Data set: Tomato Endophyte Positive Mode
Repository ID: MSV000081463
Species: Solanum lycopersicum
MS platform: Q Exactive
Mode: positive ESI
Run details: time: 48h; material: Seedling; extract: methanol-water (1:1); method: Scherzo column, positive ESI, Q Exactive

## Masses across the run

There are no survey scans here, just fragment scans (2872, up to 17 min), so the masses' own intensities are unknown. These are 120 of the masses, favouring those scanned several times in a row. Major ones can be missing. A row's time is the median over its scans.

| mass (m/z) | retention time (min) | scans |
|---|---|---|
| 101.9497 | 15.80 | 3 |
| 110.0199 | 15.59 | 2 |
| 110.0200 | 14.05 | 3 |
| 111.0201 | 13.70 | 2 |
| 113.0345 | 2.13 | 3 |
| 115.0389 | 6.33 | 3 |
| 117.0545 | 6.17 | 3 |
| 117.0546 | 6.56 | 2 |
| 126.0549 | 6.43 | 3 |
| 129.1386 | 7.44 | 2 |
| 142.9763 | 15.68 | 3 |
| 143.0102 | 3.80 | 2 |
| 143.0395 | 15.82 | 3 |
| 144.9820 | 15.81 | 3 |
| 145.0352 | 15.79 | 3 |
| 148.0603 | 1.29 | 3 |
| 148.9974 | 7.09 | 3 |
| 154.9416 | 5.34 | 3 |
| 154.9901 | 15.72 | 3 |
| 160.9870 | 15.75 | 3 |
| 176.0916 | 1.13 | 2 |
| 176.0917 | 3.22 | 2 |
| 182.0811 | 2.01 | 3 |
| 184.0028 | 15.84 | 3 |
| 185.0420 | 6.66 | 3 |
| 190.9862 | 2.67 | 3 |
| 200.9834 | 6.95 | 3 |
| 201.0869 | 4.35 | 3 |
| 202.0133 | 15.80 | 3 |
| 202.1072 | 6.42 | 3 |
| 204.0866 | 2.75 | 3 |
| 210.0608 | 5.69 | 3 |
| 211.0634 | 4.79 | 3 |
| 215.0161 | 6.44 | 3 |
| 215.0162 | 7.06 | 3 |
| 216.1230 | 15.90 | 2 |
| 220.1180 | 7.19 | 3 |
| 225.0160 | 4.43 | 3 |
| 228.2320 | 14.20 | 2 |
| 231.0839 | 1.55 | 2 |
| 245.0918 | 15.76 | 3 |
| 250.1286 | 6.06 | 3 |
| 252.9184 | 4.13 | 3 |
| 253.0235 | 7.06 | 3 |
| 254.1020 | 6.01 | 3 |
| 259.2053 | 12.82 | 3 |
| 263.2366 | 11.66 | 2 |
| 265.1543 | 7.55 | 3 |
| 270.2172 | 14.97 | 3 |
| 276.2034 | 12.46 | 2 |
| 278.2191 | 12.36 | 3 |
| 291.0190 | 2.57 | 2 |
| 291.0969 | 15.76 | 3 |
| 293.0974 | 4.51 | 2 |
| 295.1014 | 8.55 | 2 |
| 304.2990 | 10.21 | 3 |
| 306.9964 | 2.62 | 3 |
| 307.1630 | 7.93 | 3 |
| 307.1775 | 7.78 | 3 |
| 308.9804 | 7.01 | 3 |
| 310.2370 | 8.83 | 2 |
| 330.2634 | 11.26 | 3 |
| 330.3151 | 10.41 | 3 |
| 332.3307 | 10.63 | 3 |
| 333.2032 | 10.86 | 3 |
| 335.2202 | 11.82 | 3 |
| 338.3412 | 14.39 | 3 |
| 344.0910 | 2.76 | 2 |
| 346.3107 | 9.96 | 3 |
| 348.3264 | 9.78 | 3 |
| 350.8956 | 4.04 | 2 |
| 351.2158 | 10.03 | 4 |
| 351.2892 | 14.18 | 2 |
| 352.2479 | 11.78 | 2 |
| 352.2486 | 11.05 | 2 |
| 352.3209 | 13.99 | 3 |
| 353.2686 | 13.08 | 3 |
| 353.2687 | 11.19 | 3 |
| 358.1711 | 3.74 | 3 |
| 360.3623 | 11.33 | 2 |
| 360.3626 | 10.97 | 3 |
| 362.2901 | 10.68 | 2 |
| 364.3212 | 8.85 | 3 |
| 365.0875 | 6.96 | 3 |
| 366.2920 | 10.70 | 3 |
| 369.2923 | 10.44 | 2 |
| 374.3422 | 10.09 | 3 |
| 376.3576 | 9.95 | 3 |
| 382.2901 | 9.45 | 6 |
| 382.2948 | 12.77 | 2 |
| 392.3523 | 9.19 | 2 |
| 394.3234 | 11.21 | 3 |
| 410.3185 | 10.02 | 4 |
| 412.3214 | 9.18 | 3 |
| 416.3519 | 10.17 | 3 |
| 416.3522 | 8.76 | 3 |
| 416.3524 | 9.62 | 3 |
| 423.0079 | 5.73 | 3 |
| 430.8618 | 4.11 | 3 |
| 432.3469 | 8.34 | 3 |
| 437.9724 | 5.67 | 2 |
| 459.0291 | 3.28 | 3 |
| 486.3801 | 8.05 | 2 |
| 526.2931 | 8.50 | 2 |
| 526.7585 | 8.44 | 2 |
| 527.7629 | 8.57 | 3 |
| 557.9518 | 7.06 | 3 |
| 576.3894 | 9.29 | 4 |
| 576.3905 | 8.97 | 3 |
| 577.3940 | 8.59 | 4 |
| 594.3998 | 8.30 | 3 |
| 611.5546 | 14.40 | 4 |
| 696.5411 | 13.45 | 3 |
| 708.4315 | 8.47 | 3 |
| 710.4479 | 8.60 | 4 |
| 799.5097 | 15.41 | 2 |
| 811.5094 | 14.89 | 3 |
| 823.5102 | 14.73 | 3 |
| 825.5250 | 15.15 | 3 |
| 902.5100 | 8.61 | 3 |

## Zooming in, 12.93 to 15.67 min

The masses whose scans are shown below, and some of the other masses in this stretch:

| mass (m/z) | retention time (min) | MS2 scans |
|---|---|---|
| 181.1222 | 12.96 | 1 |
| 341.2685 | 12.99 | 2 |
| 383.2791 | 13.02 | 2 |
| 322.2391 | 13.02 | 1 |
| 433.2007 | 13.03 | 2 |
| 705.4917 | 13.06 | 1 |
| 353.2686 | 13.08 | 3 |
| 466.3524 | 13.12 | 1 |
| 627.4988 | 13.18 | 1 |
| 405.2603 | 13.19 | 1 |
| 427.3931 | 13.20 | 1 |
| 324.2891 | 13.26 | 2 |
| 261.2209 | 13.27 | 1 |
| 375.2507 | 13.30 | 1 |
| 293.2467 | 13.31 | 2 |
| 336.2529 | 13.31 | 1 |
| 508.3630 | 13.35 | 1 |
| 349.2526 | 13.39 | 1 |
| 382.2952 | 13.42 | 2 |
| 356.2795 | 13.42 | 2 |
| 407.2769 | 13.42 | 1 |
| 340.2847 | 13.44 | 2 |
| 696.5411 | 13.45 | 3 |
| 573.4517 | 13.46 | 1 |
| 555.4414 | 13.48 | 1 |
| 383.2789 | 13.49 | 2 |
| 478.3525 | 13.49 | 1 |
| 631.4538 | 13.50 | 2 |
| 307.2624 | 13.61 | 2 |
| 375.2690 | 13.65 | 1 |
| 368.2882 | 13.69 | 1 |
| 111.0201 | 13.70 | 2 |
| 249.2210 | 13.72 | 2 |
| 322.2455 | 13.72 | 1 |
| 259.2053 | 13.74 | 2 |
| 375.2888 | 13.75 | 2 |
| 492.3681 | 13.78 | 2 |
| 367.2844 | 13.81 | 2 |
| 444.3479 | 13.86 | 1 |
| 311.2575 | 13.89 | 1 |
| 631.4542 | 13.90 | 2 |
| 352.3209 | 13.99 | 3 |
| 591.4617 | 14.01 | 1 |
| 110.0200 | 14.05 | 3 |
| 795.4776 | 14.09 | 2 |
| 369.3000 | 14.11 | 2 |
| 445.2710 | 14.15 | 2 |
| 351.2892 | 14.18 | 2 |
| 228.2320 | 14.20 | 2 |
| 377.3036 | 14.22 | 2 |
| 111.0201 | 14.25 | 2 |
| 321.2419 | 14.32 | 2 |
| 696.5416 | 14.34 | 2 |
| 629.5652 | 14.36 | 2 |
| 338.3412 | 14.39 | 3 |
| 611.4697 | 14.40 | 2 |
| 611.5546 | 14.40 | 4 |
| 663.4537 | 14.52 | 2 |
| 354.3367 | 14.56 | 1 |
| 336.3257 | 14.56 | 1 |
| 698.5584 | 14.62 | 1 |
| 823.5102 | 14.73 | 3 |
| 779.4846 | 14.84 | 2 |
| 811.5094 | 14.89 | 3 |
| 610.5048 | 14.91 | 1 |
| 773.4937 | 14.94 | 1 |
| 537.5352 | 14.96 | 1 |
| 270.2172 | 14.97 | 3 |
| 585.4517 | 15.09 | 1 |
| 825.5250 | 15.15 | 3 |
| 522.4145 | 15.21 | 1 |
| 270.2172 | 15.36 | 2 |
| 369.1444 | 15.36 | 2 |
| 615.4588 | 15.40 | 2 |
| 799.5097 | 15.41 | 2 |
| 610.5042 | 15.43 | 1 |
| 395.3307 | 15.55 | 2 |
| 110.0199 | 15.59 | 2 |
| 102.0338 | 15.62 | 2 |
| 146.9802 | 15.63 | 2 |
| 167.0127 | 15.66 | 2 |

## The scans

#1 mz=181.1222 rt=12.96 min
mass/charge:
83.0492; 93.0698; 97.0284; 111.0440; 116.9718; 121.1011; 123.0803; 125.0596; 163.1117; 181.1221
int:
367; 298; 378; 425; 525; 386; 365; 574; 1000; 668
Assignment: C11H17O2+; most likely C11H16O2 as [M+H]+. No structure assigned. (p = 0.81).
Assigned peaks: 83.0492: C5H7O+ (loss of C6H10O); 93.0698: C7H9+ (loss of C4H8O2); 97.0284: C5H5O2+ (loss of C6H12); 111.0440: C6H7O2+ (loss of C5H10); 121.1011: C9H13+ (loss of C2H4O2); 123.0803: C8H11O+ (loss of C3H6O); 125.0596: C7H9O2+ (loss of C4H8); 163.1117: C11H15O+ (loss of H2O); 181.1221: precursor

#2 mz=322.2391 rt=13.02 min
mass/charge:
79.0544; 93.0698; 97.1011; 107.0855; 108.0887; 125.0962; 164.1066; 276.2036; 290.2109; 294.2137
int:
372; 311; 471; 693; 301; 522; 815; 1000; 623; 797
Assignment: Low-mass fragments fit 125.0962 C8H13O+, 107.0855 C8H11+, 97.1011 C7H13+, 93.0698 C7H9+, 79.0544 C6H7+. Formula: undetermined. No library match.

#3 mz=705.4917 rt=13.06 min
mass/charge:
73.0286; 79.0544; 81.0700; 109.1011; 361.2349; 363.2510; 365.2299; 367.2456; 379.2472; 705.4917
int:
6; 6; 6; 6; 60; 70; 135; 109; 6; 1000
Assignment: [M+Na]+ of C39H70O9; best candidate, uncertain: COC1CC(CC2CCC(C)C(C(C)CO)O2)OC2(OC(C)(C3CCC(C)(C4OC(C(O)C(C)CC(C)CO)CC4C)O3)CC2C)C1C. (p = 0.65).
Assigned peaks: 73.0286: C3H5O2+; 79.0544: C6H7+; 81.0700: C6H9+; 109.1011: C8H13+; 361.2349: C20H34NaO4+; 363.2510: C20H36NaO4+; 365.2299: C19H34NaO5+; 367.2456: C19H36NaO5+; 705.4917: precursor
Candidates for C39H70O9 [M+Na]+, with the chance of each: COC1CC(CC2CCC(C)C(C(C)CO)O2)OC2(OC(C)(C3CCC(C)(C4OC(C(O)C(C)CC(C)CO)CC4C)O3)CC2C)C1C 0.65; not listed 0.35

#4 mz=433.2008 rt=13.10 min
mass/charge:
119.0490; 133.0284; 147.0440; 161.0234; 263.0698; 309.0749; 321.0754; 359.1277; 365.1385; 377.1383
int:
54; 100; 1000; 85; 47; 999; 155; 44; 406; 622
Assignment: Tentatively aspulvinone H, CC(C)=CCc1cc(C=C2OC(=O)C(c3ccc(O)c(CC=C(C)C)c3)=C2O)ccc1O or a related isomer (C27H28O5, [M+H]+). (p = 0.51).
Assigned peaks: 119.0490: C8H7O+; 133.0284: C8H5O2+; 147.0440: C9H7O2+; 161.0234: C9H5O3+; 263.0698: C17H11O3+; 309.0749: C18H13O5+; 321.0754: C19H13O5+; 359.1277: C23H19O4+ (loss of C4H10O); 365.1385: C22H21O5+ (loss of C5H8); 377.1383: C23H21O5+ (loss of C4H8)
Candidates for C27H28O5 [M+H]+, with the chance of each: aspulvinone H, CC(C)=CCc1cc(C=C2OC(=O)C(c3ccc(O)c(CC=C(C)C)c3)=C2O)ccc1O 0.24; not listed 0.76

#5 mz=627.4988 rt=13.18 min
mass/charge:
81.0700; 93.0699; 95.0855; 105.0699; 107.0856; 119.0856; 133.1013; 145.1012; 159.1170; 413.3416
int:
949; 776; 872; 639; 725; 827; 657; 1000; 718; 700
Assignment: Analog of DG 36:6; mass difference +14.0157, +CH2. Ion C40H67O5+, neutral C40H66O5. Treat the relationship as a lead only.
Assigned peaks: 81.0700: C6H9+; 93.0699: C7H9+; 95.0855: C7H11+; 105.0699: C8H9+; 107.0856: C8H11+; 119.0856: C9H11+; 133.1013: C10H13+; 145.1012: C11H13+; 159.1170: C12H15+

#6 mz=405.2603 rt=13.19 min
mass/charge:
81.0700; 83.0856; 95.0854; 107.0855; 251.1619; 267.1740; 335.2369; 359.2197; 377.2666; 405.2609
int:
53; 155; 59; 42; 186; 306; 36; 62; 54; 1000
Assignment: Tentative composition C22H38NaO5+. (p = 0.84).
Assigned peaks: 81.0700: C6H9+; 83.0856: C6H11+; 95.0854: C7H11+; 107.0855: C8H11+; 251.1619: C13H24NaO3+; 267.1740: C19H23O+; 359.2197: C20H32NaO4+ (loss of C2H6O); 377.2666: C21H38NaO4+ (loss of CO); 405.2609: precursor
Candidates for C22H38O5 [M+Na]+, with the chance of each: Unoprostone, CCCCCCCC(=O)CCC1C(O)CC(O)C1CC=CCCCC(=O)O 0.07; 15(R)-15-methyl Prostaglandin F2-alpha methyl ester, CCCCCC(C)(O)C=CC1C(O)CC(O)C1CC=CCCCC(=O)OC 0.06; not listed 0.87

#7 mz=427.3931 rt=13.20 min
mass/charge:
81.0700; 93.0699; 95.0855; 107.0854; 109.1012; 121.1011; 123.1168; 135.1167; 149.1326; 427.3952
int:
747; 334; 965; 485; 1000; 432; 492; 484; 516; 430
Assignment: C30H51O+; most likely C30H50O as [M+H]+. No structure assigned. (p = 0.94). Likely class: Prenol lipids.
Assigned peaks: 81.0700: C6H9+; 93.0699: C7H9+; 95.0855: C7H11+; 107.0854: C8H11+; 109.1012: C8H13+; 121.1011: C9H13+; 123.1168: C9H15+; 135.1167: C10H15+; 149.1326: C11H17+; 427.3952: precursor
Candidates for C30H50O [M+H]+, with the chance of each: Friedelin, CC1C(=O)CCC2C1(C)CCC1C2(C)CCC2(C)C3CC(C)(C)CCC3(C)CCC12C 0.34; Germanicol, CC1(C)C=C2C3CCC4C5(C)CCC(O)C(C)(C)C5CCC4(C)C3(C)CCC2(C)CC1 0.08; CC1C(=O)CCC2C1(C)CCC1(C)C3(C)CCC4(C)CCC(C)(C)CC4C3CCC21C 0.05; CC1CC(C)(C)CC2C1CCC1(C)C3CCC4(C)C(C)C(=O)CCC4C3(C)CCC21C 0.03; not listed 0.50

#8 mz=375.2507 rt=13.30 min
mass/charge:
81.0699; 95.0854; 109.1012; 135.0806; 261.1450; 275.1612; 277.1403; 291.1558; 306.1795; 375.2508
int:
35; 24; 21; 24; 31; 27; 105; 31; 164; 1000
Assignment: C21H36NaO4+; most likely C21H36O4 as [M+Na]+. No structure assigned. (p = 0.99).
Assigned peaks: 81.0699: C6H9+; 95.0854: C7H11+; 109.1012: C8H13+; 135.0806: C9H11O+; 261.1450: C14H22NaO3+; 275.1612: C15H24NaO3+; 277.1403: C14H22NaO4+ (loss of C7H14); 291.1558: C15H24NaO4+ (loss of C6H12); 375.2508: precursor

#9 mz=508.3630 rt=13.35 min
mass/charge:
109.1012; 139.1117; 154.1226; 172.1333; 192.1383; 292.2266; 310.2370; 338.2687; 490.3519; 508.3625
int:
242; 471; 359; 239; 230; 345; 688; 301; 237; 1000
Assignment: Tentative composition C29H50NO6+. (p = 0.78).
Assigned peaks: 109.1012: C8H13+; 139.1117: C9H15O+; 154.1226: C9H16NO+; 172.1333: C9H18NO2+; 192.1383: C12H18NO+; 292.2266: C18H30NO2+; 310.2370: C18H32NO3+; 338.2687: C20H36NO3+; 490.3519: C29H48NO5+ (loss of H2O); 508.3625: precursor

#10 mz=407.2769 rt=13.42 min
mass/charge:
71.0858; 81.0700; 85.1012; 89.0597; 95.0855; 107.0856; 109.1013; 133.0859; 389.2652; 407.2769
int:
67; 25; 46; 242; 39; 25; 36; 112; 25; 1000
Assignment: Ranked ion formulas (unconfirmed): C24H39O5+, score 0.76; C22H40NaO5+, score 0.14. If C24H39O5+: peaks explained: 109.1013 C8H13+, 107.0856 C8H11+, 95.0855 C7H11+, 85.1012 C6H13+, 81.0700 C6H9+, 71.0858 C5H11+. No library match.

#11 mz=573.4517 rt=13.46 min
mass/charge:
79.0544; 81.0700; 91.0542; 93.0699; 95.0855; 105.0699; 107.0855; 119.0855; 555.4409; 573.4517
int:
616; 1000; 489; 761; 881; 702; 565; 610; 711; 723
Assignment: Tentative composition C36H61O5+. (p = 0.82).
Assigned peaks: 79.0544: C6H7+; 81.0700: C6H9+; 91.0542: C7H7+; 93.0699: C7H9+; 95.0855: C7H11+; 105.0699: C8H9+; 107.0855: C8H11+; 119.0855: C9H11+; 555.4409: C36H59O4+ (loss of H2O); 573.4517: precursor

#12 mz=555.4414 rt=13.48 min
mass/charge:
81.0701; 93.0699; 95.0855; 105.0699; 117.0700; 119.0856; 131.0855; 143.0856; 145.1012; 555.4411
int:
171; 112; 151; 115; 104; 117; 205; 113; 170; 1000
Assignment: Ion formula C36H59O4+; adduct and structure open. (p = 0.95).
Assigned peaks: 81.0701: C6H9+; 93.0699: C7H9+; 95.0855: C7H11+; 105.0699: C8H9+; 117.0700: C9H9+; 119.0856: C9H11+; 131.0855: C10H11+; 143.0856: C11H11+; 145.1012: C11H13+; 555.4411: precursor

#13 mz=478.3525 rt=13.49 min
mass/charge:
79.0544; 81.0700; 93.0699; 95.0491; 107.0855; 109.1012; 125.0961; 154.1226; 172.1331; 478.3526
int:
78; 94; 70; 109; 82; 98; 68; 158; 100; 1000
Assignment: Tentative composition C28H48NO5+. (p = 0.78).
Assigned peaks: 79.0544: C6H7+; 81.0700: C6H9+; 93.0699: C7H9+; 95.0491: C6H7O+; 107.0855: C8H11+; 109.1012: C8H13+; 125.0961: C8H13O+; 154.1226: C9H16NO+; 172.1331: C9H18NO2+; 478.3526: precursor

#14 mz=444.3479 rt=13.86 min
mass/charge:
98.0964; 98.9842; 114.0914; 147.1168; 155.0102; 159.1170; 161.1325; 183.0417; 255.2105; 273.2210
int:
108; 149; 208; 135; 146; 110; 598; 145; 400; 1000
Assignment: Low-mass fragments fit 161.1325 C12H17+, 159.1170 C12H15+, 147.1168 C11H15+, 114.0914 C6H12NO+, 98.0964 C6H12N+. Ranked ion formulas (unconfirmed): C28H46NO3+, score 0.32. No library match. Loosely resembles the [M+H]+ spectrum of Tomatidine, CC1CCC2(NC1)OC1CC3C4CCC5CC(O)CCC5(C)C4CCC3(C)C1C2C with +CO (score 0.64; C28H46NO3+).

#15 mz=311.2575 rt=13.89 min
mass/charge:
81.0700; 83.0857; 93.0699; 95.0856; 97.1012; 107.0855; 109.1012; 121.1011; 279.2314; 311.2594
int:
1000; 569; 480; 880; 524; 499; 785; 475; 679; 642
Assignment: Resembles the [M+H]+ spectrum of FA 18:2;O (m/z 297.2424); the precursor differs by +CH2. So [M+H]+ of C19H34O3. Likely change: one more CH2 (methylated form or homolog). The formula is firmer than the structure.
Assigned peaks: 81.0700: C6H9+; 83.0857: C6H11+; 93.0699: C7H9+; 95.0856: C7H11+; 97.1012: C7H13+; 107.0855: C8H11+; 109.1012: C8H13+; 121.1011: C9H13+; 279.2314: C18H31O2+ (loss of CH4O); 311.2594: precursor

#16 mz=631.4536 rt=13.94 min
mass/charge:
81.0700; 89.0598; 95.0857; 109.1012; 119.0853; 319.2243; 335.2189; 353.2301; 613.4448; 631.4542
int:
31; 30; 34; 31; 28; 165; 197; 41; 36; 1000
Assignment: C36H64NaO7+; most likely C36H64O7 as [M+Na]+. No structure assigned. (p = 0.91).
Assigned peaks: 81.0700: C6H9+; 95.0857: C7H11+; 109.1012: C8H13+; 119.0853: C9H11+; 319.2243: C18H32NaO3+; 335.2189: C18H32NaO4+; 353.2301: C18H34NaO5+; 613.4448: C36H62NaO6+ (loss of H2O); 631.4542: precursor

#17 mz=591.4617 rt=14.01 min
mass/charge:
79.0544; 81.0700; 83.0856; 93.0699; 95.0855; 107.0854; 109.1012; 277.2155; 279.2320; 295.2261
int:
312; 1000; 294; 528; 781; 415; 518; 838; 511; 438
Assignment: Tentative composition C36H63O6+. (p = 0.56).
Assigned peaks: 79.0544: C6H7+; 81.0700: C6H9+; 83.0856: C6H11+; 93.0699: C7H9+; 95.0855: C7H11+; 107.0854: C8H11+; 109.1012: C8H13+; 277.2155: C18H29O2+; 279.2320: C18H31O2+; 295.2261: C18H31O3+
Candidates for C36H62O6 [M+H]+, with the chance of each: CCCCCC1OC1CC=CCCCCCCCC(=O)OOC(=O)CCCCCCCC=CCC1OC1CCCCC (in silico) 0.06; CCCCC=CCCC=CCCCCCCCC(=O)OOOOC(=O)CCCCCCCC=CCCC=CCCCC 0.05; not listed 0.89

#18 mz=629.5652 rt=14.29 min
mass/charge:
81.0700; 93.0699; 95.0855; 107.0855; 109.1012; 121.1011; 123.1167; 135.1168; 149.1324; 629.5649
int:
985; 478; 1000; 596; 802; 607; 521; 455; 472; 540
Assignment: Best formula C45H72O as [M+H]+; not identified further.
Assigned peaks: 81.0700: C6H9+; 93.0699: C7H9+; 95.0855: C7H11+; 107.0855: C8H11+; 109.1012: C8H13+; 121.1011: C9H13+; 123.1167: C9H15+; 135.1168: C10H15+; 149.1324: C11H17+; 629.5649: precursor

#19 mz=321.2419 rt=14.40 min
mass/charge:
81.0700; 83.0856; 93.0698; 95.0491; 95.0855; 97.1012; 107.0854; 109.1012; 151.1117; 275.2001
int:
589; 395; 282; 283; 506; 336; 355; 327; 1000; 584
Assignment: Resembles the [M+H-H2O]+ spectrum of FA 18:3;O2 (m/z 293.2111); the precursor differs by +C2H4. Ion formula C20H33O3+. Most simply C2H4 more (chain two carbons longer, or two methyls), position undetermined. Treat the relationship as a lead only.
Assigned peaks: 81.0700: C6H9+; 83.0856: C6H11+; 93.0698: C7H9+; 95.0491: C6H7O+; 95.0855: C7H11+; 97.1012: C7H13+; 107.0854: C8H11+; 109.1012: C8H13+; 151.1117: C10H15O+; 275.2001: C18H27O2+ (loss of C2H6O)

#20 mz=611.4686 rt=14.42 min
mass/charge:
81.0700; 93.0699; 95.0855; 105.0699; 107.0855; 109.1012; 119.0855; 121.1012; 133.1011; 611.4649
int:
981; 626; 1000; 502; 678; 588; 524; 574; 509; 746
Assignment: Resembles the [M+H]+ spectrum of DG 36:6 (m/z 613.4827); the precursor differs by -H2. So [M+H]+ of C39H62O5. Probably two fewer hydrogens (one more ring or double bond); the site is not known. The link is tentative.
Assigned peaks: 81.0700: C6H9+; 93.0699: C7H9+; 95.0855: C7H11+; 105.0699: C8H9+; 107.0855: C8H11+; 109.1012: C8H13+; 119.0855: C9H11+; 121.1012: C9H13+; 133.1011: C10H13+; 611.4649: precursor

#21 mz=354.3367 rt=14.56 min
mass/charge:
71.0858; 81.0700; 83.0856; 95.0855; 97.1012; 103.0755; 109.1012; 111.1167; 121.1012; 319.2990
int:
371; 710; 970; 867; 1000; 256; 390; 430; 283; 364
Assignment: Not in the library, but it fragments like FA 22:1 amide offset by +15.9949 = +O. Ion C22H44NO2+, neutral C22H43NO2. The formula is firmer than the structure.
Assigned peaks: 71.0858: C5H11+; 81.0700: C6H9+; 83.0856: C6H11+; 95.0855: C7H11+; 97.1012: C7H13+; 109.1012: C8H13+; 111.1167: C8H15+; 121.1012: C9H13+; 319.2990: C22H39O+ (loss of H2O + NH3)

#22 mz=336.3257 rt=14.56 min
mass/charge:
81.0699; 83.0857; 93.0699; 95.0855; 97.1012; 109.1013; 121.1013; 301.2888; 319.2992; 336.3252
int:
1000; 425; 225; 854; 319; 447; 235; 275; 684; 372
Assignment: Ion formula C22H42NO+; adduct and structure open. (p = 0.99).
Assigned peaks: 81.0699: C6H9+; 83.0857: C6H11+; 93.0699: C7H9+; 95.0855: C7H11+; 97.1012: C7H13+; 109.1013: C8H13+; 121.1013: C9H13+; 301.2888: C22H37+ (loss of H2O + NH3); 319.2992: C22H39O+ (loss of NH3); 336.3252: precursor

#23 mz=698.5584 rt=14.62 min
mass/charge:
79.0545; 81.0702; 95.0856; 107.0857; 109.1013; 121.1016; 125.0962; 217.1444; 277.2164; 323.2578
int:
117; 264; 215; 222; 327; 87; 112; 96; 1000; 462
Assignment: Low-mass fragments fit 125.0962 C8H13O+, 121.1016 C9H13+, 109.1013 C8H13+, 107.0857 C8H11+, 95.0856 C7H11+, 81.0702 C6H9+, 79.0545 C6H7+. Ranked ion formulas (unconfirmed): C40H76NO8+, score 0.25. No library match.

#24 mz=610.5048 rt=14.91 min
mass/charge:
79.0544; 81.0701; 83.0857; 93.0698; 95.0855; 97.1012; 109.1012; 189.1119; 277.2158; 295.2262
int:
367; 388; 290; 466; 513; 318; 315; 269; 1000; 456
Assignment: C36H68NO6+; most likely C36H64O6 as [M+NH4]+. No structure assigned. (p = 0.74).
Assigned peaks: 79.0544: C6H7+; 81.0701: C6H9+; 83.0857: C6H11+; 93.0698: C7H9+; 95.0855: C7H11+; 97.1012: C7H13+; 109.1012: C8H13+; 189.1119: C9H17O4+; 277.2158: C18H29O2+; 295.2262: C18H31O3+

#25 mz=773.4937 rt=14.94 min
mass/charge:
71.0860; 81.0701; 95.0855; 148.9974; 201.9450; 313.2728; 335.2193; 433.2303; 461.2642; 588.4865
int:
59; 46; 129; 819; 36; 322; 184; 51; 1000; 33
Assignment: Low-mass fragments fit 95.0855 C7H11+, 71.0860 C5H11+. Formula: undetermined. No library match.

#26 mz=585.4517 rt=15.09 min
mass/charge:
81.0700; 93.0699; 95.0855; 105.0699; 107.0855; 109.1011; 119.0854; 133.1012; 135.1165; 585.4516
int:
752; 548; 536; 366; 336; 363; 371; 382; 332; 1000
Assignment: Ion formula C37H61O5+; adduct and structure open. (p = 0.96).
Assigned peaks: 81.0700: C6H9+; 93.0699: C7H9+; 95.0855: C7H11+; 105.0699: C8H9+; 107.0855: C8H11+; 109.1011: C8H13+; 119.0854: C9H11+; 133.1012: C10H13+; 135.1165: C10H15+; 585.4516: precursor

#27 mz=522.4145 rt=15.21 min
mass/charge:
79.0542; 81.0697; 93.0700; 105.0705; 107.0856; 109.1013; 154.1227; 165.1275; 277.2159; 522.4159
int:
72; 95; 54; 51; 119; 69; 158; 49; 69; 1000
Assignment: Tentative composition C31H56NO5+. (p = 0.73).
Assigned peaks: 79.0542: C6H7+; 81.0697: C6H9+; 93.0700: C7H9+; 105.0705: C8H9+; 107.0856: C8H11+; 109.1013: C8H13+; 154.1227: C9H16NO+; 165.1275: C11H17O+; 277.2159: C18H29O2+; 522.4159: precursor

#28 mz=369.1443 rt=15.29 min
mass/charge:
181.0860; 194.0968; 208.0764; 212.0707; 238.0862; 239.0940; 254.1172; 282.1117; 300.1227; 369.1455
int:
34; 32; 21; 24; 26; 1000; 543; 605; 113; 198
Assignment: Tentative composition C20H21N2O5+. This ion alone may not settle the call. (p = 0.60).
Assigned peaks: 239.0940: C15H13NO2+•; 254.1172: C16H16NO2+; 282.1117: C17H16NO3+ (loss of C3H5NO2); 300.1227: C17H18NO4+ (loss of C3H3NO); 369.1455: precursor

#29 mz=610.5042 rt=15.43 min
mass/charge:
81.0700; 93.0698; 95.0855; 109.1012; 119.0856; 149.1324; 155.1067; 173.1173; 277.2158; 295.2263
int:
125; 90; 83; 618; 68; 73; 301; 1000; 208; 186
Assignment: C36H68NO6+; most likely C36H64O6 as [M+NH4]+. No structure assigned. (p = 0.96). Likely class: Fatty Acyls.
Assigned peaks: 81.0700: C6H9+; 93.0698: C7H9+; 95.0855: C7H11+; 109.1012: C8H13+; 119.0856: C9H11+; 149.1324: C11H17+; 155.1067: C9H15O2+; 173.1173: C9H17O3+; 277.2158: C18H29O2+; 295.2263: C18H31O3+

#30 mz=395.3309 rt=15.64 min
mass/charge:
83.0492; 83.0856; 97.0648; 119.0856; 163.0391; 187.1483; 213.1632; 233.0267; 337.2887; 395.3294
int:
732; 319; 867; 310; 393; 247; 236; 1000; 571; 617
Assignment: C28H43O+; most likely C28H42O as [M+H]+. No structure assigned. (p = 0.71). Likely class: Steroids and steroid derivatives.
Assigned peaks: 83.0492: C5H7O+; 83.0856: C6H11+; 97.0648: C6H9O+; 119.0856: C9H11+; 187.1483: C14H19+; 213.1632: C16H21+; 337.2887: C25H37+ (loss of C3H6O); 395.3294: precursor
Candidates for C28H42O [M+H]+, with the chance of each: CC(C)C(C)C=CC(C)C1CCC2C3C=CC4=CC(=O)CCC4(C)C3CCC12C 0.32; CC(C)C(C)C=CC(C)C1CCC2C1CCC1C3(C)CCC(=O)C=C3C=CC21C 0.10; not listed 0.58

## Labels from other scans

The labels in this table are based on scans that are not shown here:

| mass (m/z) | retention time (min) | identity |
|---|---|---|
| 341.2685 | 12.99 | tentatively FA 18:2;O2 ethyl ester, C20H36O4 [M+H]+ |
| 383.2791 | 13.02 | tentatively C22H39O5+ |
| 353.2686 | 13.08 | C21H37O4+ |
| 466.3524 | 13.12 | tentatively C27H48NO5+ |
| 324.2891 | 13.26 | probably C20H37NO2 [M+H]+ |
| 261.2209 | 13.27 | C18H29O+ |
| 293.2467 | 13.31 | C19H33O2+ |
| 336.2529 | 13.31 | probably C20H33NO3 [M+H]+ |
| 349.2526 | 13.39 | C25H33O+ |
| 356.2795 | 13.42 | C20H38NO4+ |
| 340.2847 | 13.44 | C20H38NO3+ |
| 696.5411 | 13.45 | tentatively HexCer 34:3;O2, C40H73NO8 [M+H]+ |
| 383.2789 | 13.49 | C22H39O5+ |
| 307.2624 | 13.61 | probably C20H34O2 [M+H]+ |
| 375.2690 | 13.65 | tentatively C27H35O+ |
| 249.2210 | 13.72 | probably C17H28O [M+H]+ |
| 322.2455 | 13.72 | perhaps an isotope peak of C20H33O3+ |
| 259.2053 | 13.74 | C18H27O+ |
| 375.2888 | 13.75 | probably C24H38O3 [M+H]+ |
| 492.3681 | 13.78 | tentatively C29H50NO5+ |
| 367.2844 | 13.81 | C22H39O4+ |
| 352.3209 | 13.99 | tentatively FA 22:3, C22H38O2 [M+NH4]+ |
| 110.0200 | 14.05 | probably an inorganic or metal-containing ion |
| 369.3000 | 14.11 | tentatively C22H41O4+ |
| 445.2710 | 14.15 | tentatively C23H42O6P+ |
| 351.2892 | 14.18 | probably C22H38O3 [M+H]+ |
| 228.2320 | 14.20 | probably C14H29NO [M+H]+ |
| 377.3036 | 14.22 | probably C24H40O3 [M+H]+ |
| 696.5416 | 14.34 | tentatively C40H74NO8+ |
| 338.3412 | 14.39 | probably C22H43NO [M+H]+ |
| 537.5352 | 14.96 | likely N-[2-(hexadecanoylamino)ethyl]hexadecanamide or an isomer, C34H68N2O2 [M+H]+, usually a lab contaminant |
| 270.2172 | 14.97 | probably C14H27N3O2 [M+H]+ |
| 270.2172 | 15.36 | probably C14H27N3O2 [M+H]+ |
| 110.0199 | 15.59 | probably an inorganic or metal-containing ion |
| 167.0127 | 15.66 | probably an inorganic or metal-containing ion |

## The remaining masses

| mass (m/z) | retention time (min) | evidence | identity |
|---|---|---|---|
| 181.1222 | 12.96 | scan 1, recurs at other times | probably C11H16O2 [M+H]+ (perhaps background, or a peak's tail) |
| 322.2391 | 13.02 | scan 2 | unlabelled |
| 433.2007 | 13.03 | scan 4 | tentatively aspulvinone H or an isomer, C27H28O5 [M+H]+ |
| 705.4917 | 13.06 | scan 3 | tentatively COC1CC(CC2CCC(C)C(C(C)CO)O2)OC2(OC(C)(C3CCC(C)(C4OC(C(O)C(C)CC(C)CO)CC4C)O3)CC2C)C1C, C39H70O9 [M+Na]+ |
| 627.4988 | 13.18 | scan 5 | C40H67O5+ |
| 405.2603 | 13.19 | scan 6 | tentatively C22H38NaO5+ |
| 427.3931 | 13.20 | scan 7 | probably C30H50O [M+H]+ |
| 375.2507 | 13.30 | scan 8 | probably C21H36O4 [M+Na]+ |
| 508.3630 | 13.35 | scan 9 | tentatively C29H50NO6+ |
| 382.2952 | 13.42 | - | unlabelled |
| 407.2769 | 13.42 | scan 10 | unlabelled |
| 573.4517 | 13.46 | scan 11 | tentatively C36H61O5+ |
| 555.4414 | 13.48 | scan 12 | C36H59O4+ |
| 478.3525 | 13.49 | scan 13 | tentatively C28H48NO5+ |
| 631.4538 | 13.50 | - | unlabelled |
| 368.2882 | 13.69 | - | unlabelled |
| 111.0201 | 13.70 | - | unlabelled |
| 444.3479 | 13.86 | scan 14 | unlabelled |
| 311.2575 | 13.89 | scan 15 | probably C19H34O3 [M+H]+ |
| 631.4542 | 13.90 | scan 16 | probably C36H64O7 [M+Na]+ |
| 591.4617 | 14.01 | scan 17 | tentatively C36H63O6+ |
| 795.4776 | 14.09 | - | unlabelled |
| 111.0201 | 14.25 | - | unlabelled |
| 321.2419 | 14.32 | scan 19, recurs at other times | C20H33O3+ (perhaps background, or a peak's tail) |
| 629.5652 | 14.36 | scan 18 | probably C45H72O [M+H]+ |
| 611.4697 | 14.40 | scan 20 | probably C39H62O5 [M+H]+ |
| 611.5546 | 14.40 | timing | probably [M+H-H2O]+ of the molecule that gives 629.5652 (C45H72O) |
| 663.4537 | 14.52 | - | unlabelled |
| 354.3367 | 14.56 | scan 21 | C22H44NO2+ |
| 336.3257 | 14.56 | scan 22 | C22H42NO+ |
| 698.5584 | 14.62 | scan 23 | unlabelled |
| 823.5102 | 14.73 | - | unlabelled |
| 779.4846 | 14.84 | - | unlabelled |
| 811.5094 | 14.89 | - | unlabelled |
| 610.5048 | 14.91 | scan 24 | probably C36H64O6 [M+NH4]+ |
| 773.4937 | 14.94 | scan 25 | unlabelled |
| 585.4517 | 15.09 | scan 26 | C37H61O5+ |
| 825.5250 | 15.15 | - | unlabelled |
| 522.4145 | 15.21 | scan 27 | tentatively C31H56NO5+ |
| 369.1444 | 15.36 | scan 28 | tentatively C20H21N2O5+ |
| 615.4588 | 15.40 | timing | probably [M+Na]+ of the molecule that gives 610.5042 (C36H64O6) |
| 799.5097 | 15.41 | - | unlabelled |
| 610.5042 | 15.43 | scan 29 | probably C36H64O6 [M+NH4]+ |
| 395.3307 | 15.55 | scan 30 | probably C28H42O [M+H]+ |
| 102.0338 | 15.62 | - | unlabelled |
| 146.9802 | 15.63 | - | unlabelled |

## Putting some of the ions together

- At 14.36 min, 2 masses probably come from one molecule, C45H72O: 629.5652 [M+H]+ and 611.5546 [M+H-H2O]+.
- At 15.43 min, 2 masses probably come from one molecule, C36H64O6: 610.5042 [M+NH4]+ and 615.4588 [M+Na]+.